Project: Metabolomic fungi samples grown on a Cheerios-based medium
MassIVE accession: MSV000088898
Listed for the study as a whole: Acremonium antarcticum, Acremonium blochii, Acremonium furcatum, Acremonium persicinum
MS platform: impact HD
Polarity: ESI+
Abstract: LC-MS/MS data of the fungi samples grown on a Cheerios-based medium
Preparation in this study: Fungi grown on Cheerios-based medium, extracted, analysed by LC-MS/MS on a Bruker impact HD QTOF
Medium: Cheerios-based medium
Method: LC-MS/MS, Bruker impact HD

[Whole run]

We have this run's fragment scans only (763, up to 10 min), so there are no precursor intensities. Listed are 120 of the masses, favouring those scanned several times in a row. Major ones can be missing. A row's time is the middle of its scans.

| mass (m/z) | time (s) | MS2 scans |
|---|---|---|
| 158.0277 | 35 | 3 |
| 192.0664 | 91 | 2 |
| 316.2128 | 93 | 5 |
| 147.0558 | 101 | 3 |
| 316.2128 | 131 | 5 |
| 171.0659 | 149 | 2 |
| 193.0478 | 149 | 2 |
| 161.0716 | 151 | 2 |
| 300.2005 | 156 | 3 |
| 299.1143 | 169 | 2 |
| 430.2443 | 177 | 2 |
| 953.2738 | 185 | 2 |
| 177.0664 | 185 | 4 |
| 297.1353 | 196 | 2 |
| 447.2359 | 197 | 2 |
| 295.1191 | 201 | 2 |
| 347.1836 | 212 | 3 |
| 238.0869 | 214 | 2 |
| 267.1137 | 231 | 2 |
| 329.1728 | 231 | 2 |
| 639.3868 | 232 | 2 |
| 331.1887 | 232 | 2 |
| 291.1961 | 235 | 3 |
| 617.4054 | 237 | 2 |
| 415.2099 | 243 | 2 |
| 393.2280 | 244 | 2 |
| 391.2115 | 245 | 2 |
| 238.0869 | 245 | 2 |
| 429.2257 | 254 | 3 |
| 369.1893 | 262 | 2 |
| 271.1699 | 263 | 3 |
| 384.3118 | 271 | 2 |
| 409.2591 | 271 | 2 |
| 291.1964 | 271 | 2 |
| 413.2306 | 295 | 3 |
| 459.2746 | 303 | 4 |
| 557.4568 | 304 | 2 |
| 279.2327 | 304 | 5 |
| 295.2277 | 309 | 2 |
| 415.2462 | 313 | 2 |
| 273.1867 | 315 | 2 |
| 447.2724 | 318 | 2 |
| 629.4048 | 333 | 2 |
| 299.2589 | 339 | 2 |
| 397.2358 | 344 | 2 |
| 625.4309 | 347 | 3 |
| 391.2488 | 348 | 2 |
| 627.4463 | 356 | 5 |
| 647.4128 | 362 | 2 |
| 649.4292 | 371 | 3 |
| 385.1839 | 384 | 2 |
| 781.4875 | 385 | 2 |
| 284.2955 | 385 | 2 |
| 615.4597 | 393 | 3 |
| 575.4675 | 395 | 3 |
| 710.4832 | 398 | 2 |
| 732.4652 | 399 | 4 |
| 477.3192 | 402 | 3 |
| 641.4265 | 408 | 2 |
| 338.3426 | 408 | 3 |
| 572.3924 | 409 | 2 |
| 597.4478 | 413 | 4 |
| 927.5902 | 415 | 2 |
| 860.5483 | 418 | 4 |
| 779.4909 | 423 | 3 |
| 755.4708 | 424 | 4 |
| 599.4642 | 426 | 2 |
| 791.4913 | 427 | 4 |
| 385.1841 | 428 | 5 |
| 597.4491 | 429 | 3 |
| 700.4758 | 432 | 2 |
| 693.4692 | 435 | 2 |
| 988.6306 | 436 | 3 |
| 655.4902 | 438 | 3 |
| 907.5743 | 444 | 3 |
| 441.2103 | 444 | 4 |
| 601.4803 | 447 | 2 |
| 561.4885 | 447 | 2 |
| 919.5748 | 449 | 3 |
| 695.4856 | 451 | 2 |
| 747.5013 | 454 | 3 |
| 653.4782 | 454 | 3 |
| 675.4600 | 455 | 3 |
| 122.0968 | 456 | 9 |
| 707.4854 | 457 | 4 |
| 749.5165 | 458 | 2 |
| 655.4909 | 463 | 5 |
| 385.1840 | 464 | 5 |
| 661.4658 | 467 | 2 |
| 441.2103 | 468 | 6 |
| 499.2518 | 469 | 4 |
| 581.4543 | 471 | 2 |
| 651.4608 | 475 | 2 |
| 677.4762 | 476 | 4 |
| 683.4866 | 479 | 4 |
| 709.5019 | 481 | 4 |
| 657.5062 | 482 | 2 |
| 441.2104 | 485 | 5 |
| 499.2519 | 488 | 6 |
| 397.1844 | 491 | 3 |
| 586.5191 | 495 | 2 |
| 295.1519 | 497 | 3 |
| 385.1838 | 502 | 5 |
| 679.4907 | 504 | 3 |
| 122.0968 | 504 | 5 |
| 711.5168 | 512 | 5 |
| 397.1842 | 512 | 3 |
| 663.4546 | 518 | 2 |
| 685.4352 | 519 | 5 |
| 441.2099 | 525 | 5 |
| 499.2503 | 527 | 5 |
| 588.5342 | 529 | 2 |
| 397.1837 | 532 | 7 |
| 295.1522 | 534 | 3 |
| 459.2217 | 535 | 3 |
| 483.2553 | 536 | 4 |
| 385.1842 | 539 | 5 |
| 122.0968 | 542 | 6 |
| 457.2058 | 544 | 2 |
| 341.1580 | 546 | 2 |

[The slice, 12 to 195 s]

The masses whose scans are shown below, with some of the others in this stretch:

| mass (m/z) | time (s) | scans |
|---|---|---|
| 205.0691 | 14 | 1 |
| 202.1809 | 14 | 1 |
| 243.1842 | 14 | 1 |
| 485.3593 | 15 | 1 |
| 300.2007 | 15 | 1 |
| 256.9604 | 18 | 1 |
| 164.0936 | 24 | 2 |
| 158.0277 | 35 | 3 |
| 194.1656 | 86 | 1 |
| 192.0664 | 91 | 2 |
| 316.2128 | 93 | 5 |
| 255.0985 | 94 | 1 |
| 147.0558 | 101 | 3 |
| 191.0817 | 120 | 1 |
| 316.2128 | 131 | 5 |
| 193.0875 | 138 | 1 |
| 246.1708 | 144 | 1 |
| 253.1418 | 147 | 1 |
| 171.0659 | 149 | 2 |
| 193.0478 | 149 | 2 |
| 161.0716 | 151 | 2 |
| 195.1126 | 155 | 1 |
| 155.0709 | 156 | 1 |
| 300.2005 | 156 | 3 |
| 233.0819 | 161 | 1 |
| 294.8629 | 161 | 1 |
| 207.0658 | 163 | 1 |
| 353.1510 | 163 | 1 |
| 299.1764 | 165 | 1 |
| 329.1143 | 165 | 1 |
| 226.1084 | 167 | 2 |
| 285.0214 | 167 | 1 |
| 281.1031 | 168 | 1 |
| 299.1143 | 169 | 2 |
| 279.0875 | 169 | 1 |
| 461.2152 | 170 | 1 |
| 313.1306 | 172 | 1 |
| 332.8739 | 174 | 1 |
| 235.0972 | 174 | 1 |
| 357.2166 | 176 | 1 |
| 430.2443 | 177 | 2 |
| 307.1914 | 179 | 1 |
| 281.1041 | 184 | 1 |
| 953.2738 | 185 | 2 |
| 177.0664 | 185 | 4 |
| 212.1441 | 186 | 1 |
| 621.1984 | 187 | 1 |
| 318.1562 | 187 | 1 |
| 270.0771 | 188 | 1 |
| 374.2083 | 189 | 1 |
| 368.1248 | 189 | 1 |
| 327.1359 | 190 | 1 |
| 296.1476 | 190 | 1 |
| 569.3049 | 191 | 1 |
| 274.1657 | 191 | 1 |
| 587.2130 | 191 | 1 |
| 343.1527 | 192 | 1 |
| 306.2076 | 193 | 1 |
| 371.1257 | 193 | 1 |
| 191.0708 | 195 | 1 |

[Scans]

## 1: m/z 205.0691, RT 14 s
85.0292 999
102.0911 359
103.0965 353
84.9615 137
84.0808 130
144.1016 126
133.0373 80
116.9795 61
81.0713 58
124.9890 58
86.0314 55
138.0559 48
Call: Fragments with one fitting formula: 84.0808 C5H10N+.

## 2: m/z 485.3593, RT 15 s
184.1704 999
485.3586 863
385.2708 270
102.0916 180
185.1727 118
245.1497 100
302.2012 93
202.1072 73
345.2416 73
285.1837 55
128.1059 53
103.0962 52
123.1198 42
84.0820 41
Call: C26H49N2O6+; most likely C26H48N2O6 as [M+H]+. No structure assigned.
Candidates for C26H48N2O6 [M+H]+, with the chance of each:
CC1(C)CC(OC(=O)CCC(=O)OC2CC(C)(C)N(CCO)C(C)(C)C2)CC(C)(C)N1CCO (0.49)
CCON1C(C)(C)CC(OC(=O)CCC(=O)OC2CC(C)(C)N(OCC)C(C)(C)C2)CC1(C)C (0.05)
not listed (0.46)
Peak assignments:
84.0820 = C5H10N+
102.0916 = C5H12NO+
184.1704 = C11H22NO+
202.1072 = C9H16NO4+
245.1497 = C11H21N2O4+
385.2708 = C20H37N2O5+ (C6H12O lost)
485.3586 = C26H49N2O6+ (precursor)

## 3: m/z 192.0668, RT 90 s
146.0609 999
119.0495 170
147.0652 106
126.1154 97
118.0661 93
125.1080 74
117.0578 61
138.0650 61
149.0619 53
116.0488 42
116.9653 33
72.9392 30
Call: Tentatively 5-hydroxyindole-3-acetic acid, O=C(O)Cc1c[nH]c2ccc(O)cc12 (C10H9NO3, [M+H]+). Likely class: Indoles and derivatives.
Candidates for C10H9NO3 [M+H]+, with the chance of each:
5-hydroxyindole-3-acetic acid, O=C(O)Cc1c[nH]c2ccc(O)cc12 (0.61)
not listed (0.39)
Peak assignments:
118.0661 = C8H8N+ (C2H2O3 lost)
119.0495 = C8H7O+ (C2H3NO2 lost)
146.0609 = C9H8NO+ (CH2O2 lost)

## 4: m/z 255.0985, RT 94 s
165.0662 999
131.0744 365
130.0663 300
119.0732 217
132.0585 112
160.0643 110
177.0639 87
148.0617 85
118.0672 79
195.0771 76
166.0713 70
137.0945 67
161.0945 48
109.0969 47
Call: Composition C11H15N2O5+; not identified further.
Peak assignments:
119.0732 = C8H9N+•
130.0663 = C9H8N+ (C2H7NO5 lost)
148.0617 = C5H10NO4+ (C6H5NO lost)
160.0643 = C9H8N2O+•
165.0662 = C8H9N2O2+ (C3H6O3 lost)
195.0771 = C9H11N2O3+ (C2H4O2 lost)

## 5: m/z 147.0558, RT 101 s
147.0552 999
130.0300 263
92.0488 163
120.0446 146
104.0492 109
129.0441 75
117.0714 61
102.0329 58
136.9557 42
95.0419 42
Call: C8H7N2O+; most likely C8H6N2O as [M+H]+. No structure assigned. This spectrum alone may not be enough to confirm it.
Candidates for C8H6N2O [M+H]+, with the chance of each:
4-quinazolinol, Oc1ncnc2ccccc12 (0.09)
2H-phthalazin-1-one, O=c1[nH]ncc2ccccc12 (0.03)
not listed (0.88)
Peak assignments:
92.0488 = C6H6N+ (C2HNO lost)
104.0492 = C7H6N+ (HNCO lost)
120.0446 = C7H6NO+ (HCN lost)
147.0552 = C8H7N2O+ (precursor)

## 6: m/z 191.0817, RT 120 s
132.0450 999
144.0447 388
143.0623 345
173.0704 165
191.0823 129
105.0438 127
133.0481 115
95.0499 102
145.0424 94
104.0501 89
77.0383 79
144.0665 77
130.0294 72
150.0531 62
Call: Tentative composition C10H11N2O2+.
Peak assignments:
77.0383 = C6H5+ (C4H6N2O2 lost)
95.0499 = C6H7O+ (C4H4N2O lost)
104.0501 = C7H6N+ (C3H5NO2 lost)
132.0450 = C8H6NO+ (C2H5NO lost)
144.0447 = C9H6NO+ (CH5NO lost)
191.0823 = C10H11N2O2+ (precursor)

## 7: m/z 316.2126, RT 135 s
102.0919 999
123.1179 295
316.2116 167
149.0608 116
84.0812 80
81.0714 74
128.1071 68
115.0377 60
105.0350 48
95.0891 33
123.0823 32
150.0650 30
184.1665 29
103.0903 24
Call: C16H30NO5+; most likely C16H29NO5 as [M+H]+. No structure assigned.
Candidates for C16H29NO5 [M+H]+, with the chance of each:
COC(=O)CCC(=O)OCCN1C(C)(C)CC(O)CC1(C)C (0.11)
CC1(C)CC(OC(=O)CCCC(=O)O)CC(C)(C)N1CCO (in silico) (0.03)
COC(=O)CCC(=O)OC1CC(C)(C)N(CCO)C(C)(C)C1 (in silico) (0.03)
not listed (0.83)
Peak assignments:
84.0812 = C5H10N+
102.0919 = C5H12NO+
123.1179 = C9H15+ (C7H15NO5 lost)
128.1071 = C7H14NO+ (C9H16O4 lost)
149.0608 = C9H9O2+
316.2116 = C16H30NO5+ (precursor)

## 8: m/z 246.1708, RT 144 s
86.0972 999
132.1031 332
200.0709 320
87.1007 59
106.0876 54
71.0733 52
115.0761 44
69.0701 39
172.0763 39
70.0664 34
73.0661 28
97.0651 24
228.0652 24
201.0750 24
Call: Composition C12H24NO4+; not identified further. Likely class: Carboxylic acids and derivatives.
Peak assignments:
86.0972 = C5H12N+ (C7H12O4 lost)
106.0876 = C4H12NO2+ (C8H12O2 lost)
115.0761 = C6H11O2+ (C6H13NO2 lost)
132.1031 = C6H14NO2+ (C6H10O2 lost)

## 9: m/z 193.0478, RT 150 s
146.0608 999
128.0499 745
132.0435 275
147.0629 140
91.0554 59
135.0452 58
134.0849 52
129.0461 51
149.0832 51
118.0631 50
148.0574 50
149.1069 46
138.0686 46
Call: Tentative composition C8H10NaO4+. This ion alone may not settle the call. Some main peaks are unassigned, so the spectrum may be mixed.

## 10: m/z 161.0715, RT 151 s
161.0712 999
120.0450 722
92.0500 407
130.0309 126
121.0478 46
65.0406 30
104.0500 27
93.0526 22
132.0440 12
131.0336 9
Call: Composition C9H9N2O+; not identified further.
Peak assignments:
92.0500 = C6H6N+ (C3H3NO lost)
120.0450 = C7H6NO+ (C2H3N lost)
161.0712 = C9H9N2O+ (precursor)

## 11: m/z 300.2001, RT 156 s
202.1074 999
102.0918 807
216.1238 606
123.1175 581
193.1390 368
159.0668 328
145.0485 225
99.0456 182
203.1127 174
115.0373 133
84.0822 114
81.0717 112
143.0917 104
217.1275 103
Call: Probably not a sample metabolite as such: magnesium adduct ion, MgC12H31NO4Na+.

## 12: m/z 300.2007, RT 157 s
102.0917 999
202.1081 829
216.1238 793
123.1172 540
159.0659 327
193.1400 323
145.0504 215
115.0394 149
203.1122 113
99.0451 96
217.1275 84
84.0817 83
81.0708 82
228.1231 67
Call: Probably not a sample metabolite as such: magnesium adduct ion, MgC12H31NO4Na+.

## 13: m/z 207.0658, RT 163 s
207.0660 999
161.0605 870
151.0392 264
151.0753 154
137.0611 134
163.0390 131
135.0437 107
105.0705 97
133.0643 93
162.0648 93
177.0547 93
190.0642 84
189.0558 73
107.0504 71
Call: C11H11O4+; most likely C11H10O4 as [M+H]+. No structure assigned.
Peak assignments:
105.0705 = C8H9+ (C3H2O4 lost)
107.0504 = C7H7O+ (C4H4O3 lost)
133.0643 = C9H9O+ (C2H2O3 lost)
135.0437 = C8H7O2+ (C3H4O2 lost)
137.0611 = C8H9O2+ (C3H2O2 lost)
151.0392 = C8H7O3+ (C3H4O lost)
151.0753 = C9H11O2+ (C2O2 lost)
161.0605 = C10H9O2+ (CH2O2 lost)
163.0390 = C9H7O3+ (C2H4O lost)
177.0547 = C10H9O3+ (CH2O lost)
189.0558 = C11H9O3+ (H2O lost)
207.0660 = C11H11O4+ (precursor)

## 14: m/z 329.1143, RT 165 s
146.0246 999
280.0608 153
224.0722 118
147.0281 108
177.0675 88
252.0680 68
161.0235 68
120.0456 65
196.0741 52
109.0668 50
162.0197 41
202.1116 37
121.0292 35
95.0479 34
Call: C17H17N2O5+; most likely C17H16N2O5 as [M+H]+. No structure assigned.
Peak assignments:
120.0456 = C7H6NO+
161.0235 = C9H5O3+ (C8H12N2O2 lost)
224.0722 = C14H10NO2+ (C3H7NO3 lost)
280.0608 = C16H10NO4+

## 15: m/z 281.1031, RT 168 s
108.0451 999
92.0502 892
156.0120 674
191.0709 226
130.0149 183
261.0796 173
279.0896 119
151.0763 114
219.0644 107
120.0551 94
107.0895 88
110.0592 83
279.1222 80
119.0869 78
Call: Fragments with one fitting formula: 151.0763 C9H11O2+, 108.0451 C6H6NO+, 92.0502 C6H6N+.

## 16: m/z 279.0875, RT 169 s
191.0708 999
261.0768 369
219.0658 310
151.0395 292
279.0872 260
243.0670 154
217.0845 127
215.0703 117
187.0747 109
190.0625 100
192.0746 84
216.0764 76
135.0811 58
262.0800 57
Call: C14H15O6+; most likely C14H14O6 as [M+H]+. No structure assigned. Likely class: Benzopyrans.
Candidates for C14H14O6 [M+H]+, with the chance of each:
Alternaritin D, Cc1cc(O)cc2oc(CC(O)CC(=O)O)cc(=O)c12 (0.45)
not listed (0.55)
Peak assignments:
135.0811 = C9H11O+ (C5H4O5 lost)
151.0395 = C8H7O3+ (C6H8O3 lost)
190.0625 = C11H10O3+•
191.0708 = C11H11O3+ (C3H4O3 lost)
215.0703 = C13H11O3+ (CH2O2 + H2O lost)
219.0658 = C12H11O4+ (C2H4O2 lost)
243.0670 = C14H11O4+ (2 H2O lost)
261.0768 = C14H13O5+ (H2O lost)
279.0872 = C14H15O6+ (precursor)

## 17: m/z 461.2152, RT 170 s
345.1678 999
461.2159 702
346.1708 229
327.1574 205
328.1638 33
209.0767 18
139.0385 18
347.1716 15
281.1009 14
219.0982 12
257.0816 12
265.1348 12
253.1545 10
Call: Tentative composition C23H34NaO8+.
Peak assignments:
327.1574 = C18H24NaO4+ (C5H10O4 lost)
345.1678 = C18H26NaO5+ (C5H8O3 lost)
461.2159 = C23H34NaO8+ (precursor)

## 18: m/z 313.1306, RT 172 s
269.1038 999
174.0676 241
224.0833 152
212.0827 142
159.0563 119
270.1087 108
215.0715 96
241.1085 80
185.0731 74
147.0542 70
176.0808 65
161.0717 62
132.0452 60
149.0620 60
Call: Ranked ion formulas (unconfirmed): C16H17N4O3+, score 0.81. The first would be C16H16N4O3 as [M+H]+. Under C16H17N4O3+: assigned ions: 269.1038 C14H13N4O2+, 241.1085 C13H13N4O+, 224.0833 C13H10N3O+, 215.0715 C13H11O3+, 212.0827 C12H10N3O+, 174.0676 C9H8N3O+, 161.0717 C9H9N2O+, 159.0563 C9H7N2O+, 132.0452 C8H6NO+.

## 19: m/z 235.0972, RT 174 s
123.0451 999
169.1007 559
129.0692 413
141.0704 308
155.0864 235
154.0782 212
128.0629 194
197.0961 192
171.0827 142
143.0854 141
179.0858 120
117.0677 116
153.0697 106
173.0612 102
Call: Composition C13H15O4+; not identified further.
Peak assignments:
128.0629 = C10H8+•
141.0704 = C11H9+ (C2H6O4 lost)
143.0854 = C11H11+ (C2H4O4 lost)
153.0697 = C12H9+
154.0782 = C12H10+•
155.0864 = C12H11+ (CH4O4 lost)
173.0612 = C11H9O2+ (C2H6O2 lost)

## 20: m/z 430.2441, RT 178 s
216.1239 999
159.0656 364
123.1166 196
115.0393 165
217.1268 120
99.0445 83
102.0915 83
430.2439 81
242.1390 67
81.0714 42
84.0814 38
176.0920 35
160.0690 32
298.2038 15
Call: Likely COC(=O)CCC(=O)OCCN1C(C)(C)CC(OC(=O)CCC(=O)OC)CC1(C)C (C21H35NO8, [M+H]+). Likely class: Carboxylic acids and derivatives.
Candidates for C21H35NO8 [M+H]+, with the chance of each:
COC(=O)CCC(=O)OCCN1C(C)(C)CC(OC(=O)CCC(=O)OC)CC1(C)C (0.78)
not listed (0.22)
Peak assignments:
99.0445 = C5H7O2+
102.0915 = C5H12NO+
115.0393 = C5H7O3+
123.1166 = C9H15+
159.0656 = C7H11O4+
216.1239 = C10H18NO4+
242.1390 = C12H20NO4+ (C9H16O4 lost)
430.2439 = C21H36NO8+ (precursor)

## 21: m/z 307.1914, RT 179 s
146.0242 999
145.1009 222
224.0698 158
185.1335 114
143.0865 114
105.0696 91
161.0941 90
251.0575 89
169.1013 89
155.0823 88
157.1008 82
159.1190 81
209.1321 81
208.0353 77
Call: Tentative composition C18H27O4+. Some main peaks are unassigned, so the spectrum may be mixed.

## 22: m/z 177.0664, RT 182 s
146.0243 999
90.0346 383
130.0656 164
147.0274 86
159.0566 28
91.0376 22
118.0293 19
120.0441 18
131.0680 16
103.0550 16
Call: Composition C9H9N2O2+; not identified further.
Peak assignments:
90.0346 = C6H4N+ (C3H5NO2 lost)

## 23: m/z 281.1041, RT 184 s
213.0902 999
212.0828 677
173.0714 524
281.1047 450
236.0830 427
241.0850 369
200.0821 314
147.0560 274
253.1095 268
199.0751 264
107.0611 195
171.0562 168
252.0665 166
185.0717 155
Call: C15H13N4O2+; most likely C15H12N4O2 as [M+H]+. No structure assigned.
Peak assignments:
107.0611 = C6H7N2+ (C9H6N2O2 lost)
147.0560 = C8H7N2O+ (C7H6N2O lost)
171.0562 = C10H7N2O+ (C5H6N2O lost)
173.0714 = C10H9N2O+ (C5H4N2O lost)
185.0717 = C11H9N2O+ (C4H4N2O lost)
200.0821 = C11H10N3O+ (C4H3NO lost)
212.0828 = C12H10N3O+ (C3H3NO lost)
213.0902 = C12H11N3O+•
236.0830 = C14H10N3O+ (CH3NO lost)
241.0850 = C13H11N3O2+•
253.1095 = C14H13N4O+ (CO lost)
281.1047 = C15H13N4O2+ (precursor)

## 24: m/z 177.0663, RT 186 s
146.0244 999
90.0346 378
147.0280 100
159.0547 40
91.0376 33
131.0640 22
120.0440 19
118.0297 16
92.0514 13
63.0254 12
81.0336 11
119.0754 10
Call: Tentatively 3-methyl-1H-quinazoline-2,4-dione, Cn1c(=O)[nH]c2ccccc2c1=O (C9H8N2O2, [M+H]+).
Candidates for C9H8N2O2 [M+H]+, with the chance of each:
3-methyl-1H-quinazoline-2,4-dione, Cn1c(=O)[nH]c2ccccc2c1=O (0.64)
not listed (0.36)
Peak assignments:
90.0346 = C6H4N+ (C3H5NO2 lost)

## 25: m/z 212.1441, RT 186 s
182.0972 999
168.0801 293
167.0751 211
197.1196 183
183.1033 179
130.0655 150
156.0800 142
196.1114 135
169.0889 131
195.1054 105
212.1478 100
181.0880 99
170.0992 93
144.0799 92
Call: Tentative composition C15H18N+. This spectrum alone may not be enough to confirm it.
Peak assignments:
130.0655 = C9H8N+ (C6H10 lost)
169.0889 = C12H11N+•
182.0972 = C13H12N+ (C2H6 lost)
197.1196 = C14H15N+•

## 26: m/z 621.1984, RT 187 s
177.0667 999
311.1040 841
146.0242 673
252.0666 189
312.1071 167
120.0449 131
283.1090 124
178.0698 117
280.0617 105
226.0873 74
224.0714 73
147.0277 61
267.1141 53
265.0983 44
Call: Tentative composition C34H29N4O8+.
Peak assignments:
120.0449 = C7H6NO+
177.0667 = C9H9N2O2+
224.0714 = C14H10NO2+
226.0873 = C14H12NO2+
252.0666 = C15H10NO3+
265.0983 = C16H13N2O2+
267.1141 = C16H15N2O2+
280.0617 = C16H10NO4+
283.1090 = C16H15N2O3+
311.1040 = C17H15N2O4+

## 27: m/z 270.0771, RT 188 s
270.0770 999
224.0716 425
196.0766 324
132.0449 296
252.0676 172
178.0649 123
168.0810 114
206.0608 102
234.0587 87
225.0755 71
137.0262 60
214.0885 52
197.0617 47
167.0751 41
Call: C15H12NO4+; most likely C15H11NO4 as [M+H]+. No structure assigned.
Peak assignments:
132.0449 = C8H6NO+ (C7H6O3 lost)
168.0810 = C12H10N+ (C3H2O4 lost)
178.0649 = C13H8N+ (C2H4O4 lost)
196.0766 = C13H10NO+ (C2H2O3 lost)
206.0608 = C14H8NO+ (CH2O2 + H2O lost)
224.0716 = C14H10NO2+ (CH2O2 lost)
270.0770 = C15H12NO4+ (precursor)

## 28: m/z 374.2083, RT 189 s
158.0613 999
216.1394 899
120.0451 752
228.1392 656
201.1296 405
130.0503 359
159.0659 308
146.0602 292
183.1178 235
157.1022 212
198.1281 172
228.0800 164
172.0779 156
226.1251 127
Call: Tentatively Solitumine A, C=CC(C)(C)C1Nc2ccccc2C(=O)C1CNC(=O)CCC(N)C(=O)O (C20H27N3O4, [M+H]+).
Candidates for C20H27N3O4 [M+H]+, with the chance of each:
Solitumine A, C=CC(C)(C)C1Nc2ccccc2C(=O)C1CNC(=O)CCC(N)C(=O)O (0.65)
Solitumidine C, C=CC(C)(C)C1(CCNC(=O)CCC(N)C(=O)O)C(=O)Nc2ccccc21 (0.03)
not listed (0.32)
Peak assignments:
120.0451 = C7H6NO+
130.0503 = C5H8NO3+
146.0602 = C9H8NO+
157.1022 = C12H13+
158.0613 = C10H8NO+
183.1178 = C14H15+ (C6H13N3O4 lost)
198.1281 = C14H16N+ (C6H12N2O4 lost)
216.1394 = C14H18NO+ (C6H10N2O3 lost)
228.1392 = C15H18NO+ (C5H10N2O3 lost)

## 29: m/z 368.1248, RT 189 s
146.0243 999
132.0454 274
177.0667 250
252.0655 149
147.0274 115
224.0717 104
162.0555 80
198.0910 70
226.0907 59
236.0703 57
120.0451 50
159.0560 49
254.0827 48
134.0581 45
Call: C19H18N3O5+; most likely C19H17N3O5 as [M+H]+. No structure assigned.
Peak assignments:
120.0451 = C7H6NO+
132.0454 = C8H6NO+
159.0560 = C9H7N2O+
162.0555 = C9H8NO2+
177.0667 = C9H9N2O2+ (C10H9NO3 lost)
198.0910 = C13H12NO+ (C6H6N2O4 lost)
224.0717 = C14H10NO2+ (C5H8N2O3 lost)
252.0655 = C15H10NO3+ (C4H8N2O2 lost)
254.0827 = C15H12NO3+ (C4H6N2O2 lost)

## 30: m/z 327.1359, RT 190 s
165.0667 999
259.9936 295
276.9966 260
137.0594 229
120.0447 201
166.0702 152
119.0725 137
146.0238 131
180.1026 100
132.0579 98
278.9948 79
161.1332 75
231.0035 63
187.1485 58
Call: Tentative composition C18H24KO3+. This ion alone may not settle the call. Some main peaks are unassigned, so the spectrum may be mixed.

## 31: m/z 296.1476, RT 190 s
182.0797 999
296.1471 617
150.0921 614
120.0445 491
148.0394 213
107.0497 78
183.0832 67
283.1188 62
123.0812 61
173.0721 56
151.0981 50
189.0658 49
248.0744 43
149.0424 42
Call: Tentative composition C13H23NNaO5+.
Peak assignments:
107.0497 = C7H7O+
120.0445 = C7H6NO+
123.0812 = C8H11O+ (C5H12NNaO4 lost)
148.0394 = C8H6NO2+
150.0921 = C9H12NO+
182.0797 = C7H13NNaO3+ (C6H10O2 lost)
296.1471 = C13H23NNaO5+ (precursor)

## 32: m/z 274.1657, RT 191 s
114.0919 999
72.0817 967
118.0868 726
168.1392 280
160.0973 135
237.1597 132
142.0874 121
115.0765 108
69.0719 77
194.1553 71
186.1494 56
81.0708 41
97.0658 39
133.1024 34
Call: C13H24NO5+; most likely C13H23NO5 as [M+H]+. No structure assigned.
Peak assignments:
72.0817 = C4H10N+
81.0708 = C6H9+ (C7H15NO5 lost)
114.0919 = C6H12NO+ (C7H12O4 lost)
115.0765 = C6H11O2+ (C7H13NO3 lost)
118.0868 = C5H12NO2+ (C8H12O3 lost)
142.0874 = C7H12NO2+ (C6H12O3 lost)
160.0973 = C7H14NO3+ (C6H10O2 lost)
168.1392 = C10H18NO+ (C3H6O4 lost)
186.1494 = C10H20NO2+ (C3H4O3 lost)
194.1553 = C12H20NO+ (CH4O4 lost)

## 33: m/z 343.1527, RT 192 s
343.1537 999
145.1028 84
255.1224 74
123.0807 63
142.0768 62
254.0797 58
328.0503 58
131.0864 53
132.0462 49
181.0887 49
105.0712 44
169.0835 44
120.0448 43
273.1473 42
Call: Tentative composition C18H24NaO5+.

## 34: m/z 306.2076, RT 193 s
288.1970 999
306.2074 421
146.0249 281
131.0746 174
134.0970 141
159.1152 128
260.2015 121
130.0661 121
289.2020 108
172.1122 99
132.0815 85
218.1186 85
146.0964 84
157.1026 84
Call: C18H28NO3+; most likely C18H27NO3 as [M+H]+. No structure assigned.
Candidates for C18H27NO3 [M+H]+, with the chance of each:
CCCCCC(O)C=CCNC(Cc1ccccc1)C(=O)O (0.07)
COc1cc2c(cc1O)CCN1CC(CC(C)C)C(O)CC21 (0.05)
not listed (0.88)
Peak assignments:
130.0661 = C9H8N+ (C9H20O3 lost)
132.0815 = C9H10N+ (C9H18O3 lost)
134.0970 = C9H12N+ (C9H16O3 lost)
146.0964 = C10H12N+ (C8H16O3 lost)
157.1026 = C12H13+ (C6H15NO3 lost)
172.1122 = C12H14N+ (C6H14O3 lost)
218.1186 = C13H16NO2+ (C5H12O lost)
260.2015 = C17H26NO+ (CH2O2 lost)
288.1970 = C18H26NO2+ (H2O lost)
306.2074 = C18H28NO3+ (precursor)

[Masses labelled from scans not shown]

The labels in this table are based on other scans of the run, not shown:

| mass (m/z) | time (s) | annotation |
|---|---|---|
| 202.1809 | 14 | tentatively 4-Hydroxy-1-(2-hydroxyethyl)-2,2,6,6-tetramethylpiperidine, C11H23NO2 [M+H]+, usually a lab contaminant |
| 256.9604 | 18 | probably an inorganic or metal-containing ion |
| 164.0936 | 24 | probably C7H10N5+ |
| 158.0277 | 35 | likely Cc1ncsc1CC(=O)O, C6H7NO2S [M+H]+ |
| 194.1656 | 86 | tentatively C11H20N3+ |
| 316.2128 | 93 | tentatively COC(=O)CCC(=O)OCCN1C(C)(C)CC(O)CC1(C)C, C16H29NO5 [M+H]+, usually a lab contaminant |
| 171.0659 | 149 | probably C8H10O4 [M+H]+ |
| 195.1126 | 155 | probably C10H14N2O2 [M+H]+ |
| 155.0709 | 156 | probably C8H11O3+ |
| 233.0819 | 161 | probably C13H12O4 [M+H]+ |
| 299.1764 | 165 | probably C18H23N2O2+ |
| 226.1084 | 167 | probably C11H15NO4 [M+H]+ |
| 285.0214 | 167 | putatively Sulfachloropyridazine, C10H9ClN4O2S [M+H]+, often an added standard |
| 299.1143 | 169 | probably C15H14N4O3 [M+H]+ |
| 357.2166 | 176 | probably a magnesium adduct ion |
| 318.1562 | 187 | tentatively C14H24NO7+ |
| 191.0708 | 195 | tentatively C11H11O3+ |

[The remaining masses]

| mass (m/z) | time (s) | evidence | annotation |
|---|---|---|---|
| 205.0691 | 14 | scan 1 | no label |
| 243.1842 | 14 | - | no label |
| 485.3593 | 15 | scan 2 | probably C26H48N2O6 [M+H]+ |
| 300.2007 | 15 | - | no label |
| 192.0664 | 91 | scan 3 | tentatively 5-hydroxyindole-3-acetic acid, C10H9NO3 [M+H]+ |
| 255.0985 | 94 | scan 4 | C11H15N2O5+ |
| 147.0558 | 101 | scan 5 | probably C8H6N2O [M+H]+ |
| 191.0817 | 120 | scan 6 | tentatively C10H11N2O2+ |
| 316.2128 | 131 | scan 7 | probably C16H29NO5 [M+H]+ |
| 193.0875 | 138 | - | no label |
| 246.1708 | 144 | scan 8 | C12H24NO4+ |
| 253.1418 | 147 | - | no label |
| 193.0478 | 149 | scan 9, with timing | probably [M+Na]+ of the molecule that gives 171.0659 (C8H10O4) |
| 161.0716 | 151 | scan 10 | C9H9N2O+ |
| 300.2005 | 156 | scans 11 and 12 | probably a magnesium adduct ion |
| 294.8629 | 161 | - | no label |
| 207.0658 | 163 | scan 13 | probably C11H10O4 [M+H]+ |
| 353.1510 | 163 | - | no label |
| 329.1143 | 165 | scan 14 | probably C17H16N2O5 [M+H]+ |
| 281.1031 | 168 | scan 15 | no label |
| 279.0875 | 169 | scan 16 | probably C14H14O6 [M+H]+ |
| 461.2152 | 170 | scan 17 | tentatively C23H34NaO8+ |
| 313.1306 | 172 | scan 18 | no label |
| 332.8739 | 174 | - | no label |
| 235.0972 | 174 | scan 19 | C13H15O4+ |
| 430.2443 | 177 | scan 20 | likely COC(=O)CCC(=O)OCCN1C(C)(C)CC(OC(=O)CCC(=O)OC)CC1(C)C, C21H35NO8 [M+H]+, usually a lab contaminant |
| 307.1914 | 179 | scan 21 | tentatively C18H27O4+ (the spectrum may be mixed) |
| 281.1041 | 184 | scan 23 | probably C15H12N4O2 [M+H]+ |
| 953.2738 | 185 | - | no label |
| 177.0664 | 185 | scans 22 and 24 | tentatively 3-methyl-1H-quinazoline-2,4-dione, C9H8N2O2 [M+H]+ |
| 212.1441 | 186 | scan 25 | tentatively C15H18N+ |
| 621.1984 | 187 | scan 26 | tentatively C34H29N4O8+ |
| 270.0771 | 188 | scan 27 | probably C15H11NO4 [M+H]+ |
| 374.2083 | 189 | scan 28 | tentatively Solitumine A, C20H27N3O4 [M+H]+ |
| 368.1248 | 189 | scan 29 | probably C19H17N3O5 [M+H]+ |
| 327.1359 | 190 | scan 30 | tentatively C18H24KO3+ (the spectrum may be mixed) |
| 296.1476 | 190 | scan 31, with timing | probably [M+Na]+ of the molecule that gives 274.1657 (C13H23NO5) |
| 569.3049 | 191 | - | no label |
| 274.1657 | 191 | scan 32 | probably C13H23NO5 [M+H]+ |
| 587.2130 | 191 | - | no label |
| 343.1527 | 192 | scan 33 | tentatively C18H24NaO5+ |
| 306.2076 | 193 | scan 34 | probably C18H27NO3 [M+H]+ |
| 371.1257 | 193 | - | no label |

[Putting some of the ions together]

- At 149 s, 2 masses probably come from one molecule, C8H10O4: 171.0659 [M+H]+ and 193.0478 [M+Na]+.
- At 191 s, 2 masses probably come from one molecule, C13H23NO5: 274.1657 [M+H]+ and 296.1476 [M+Na]+.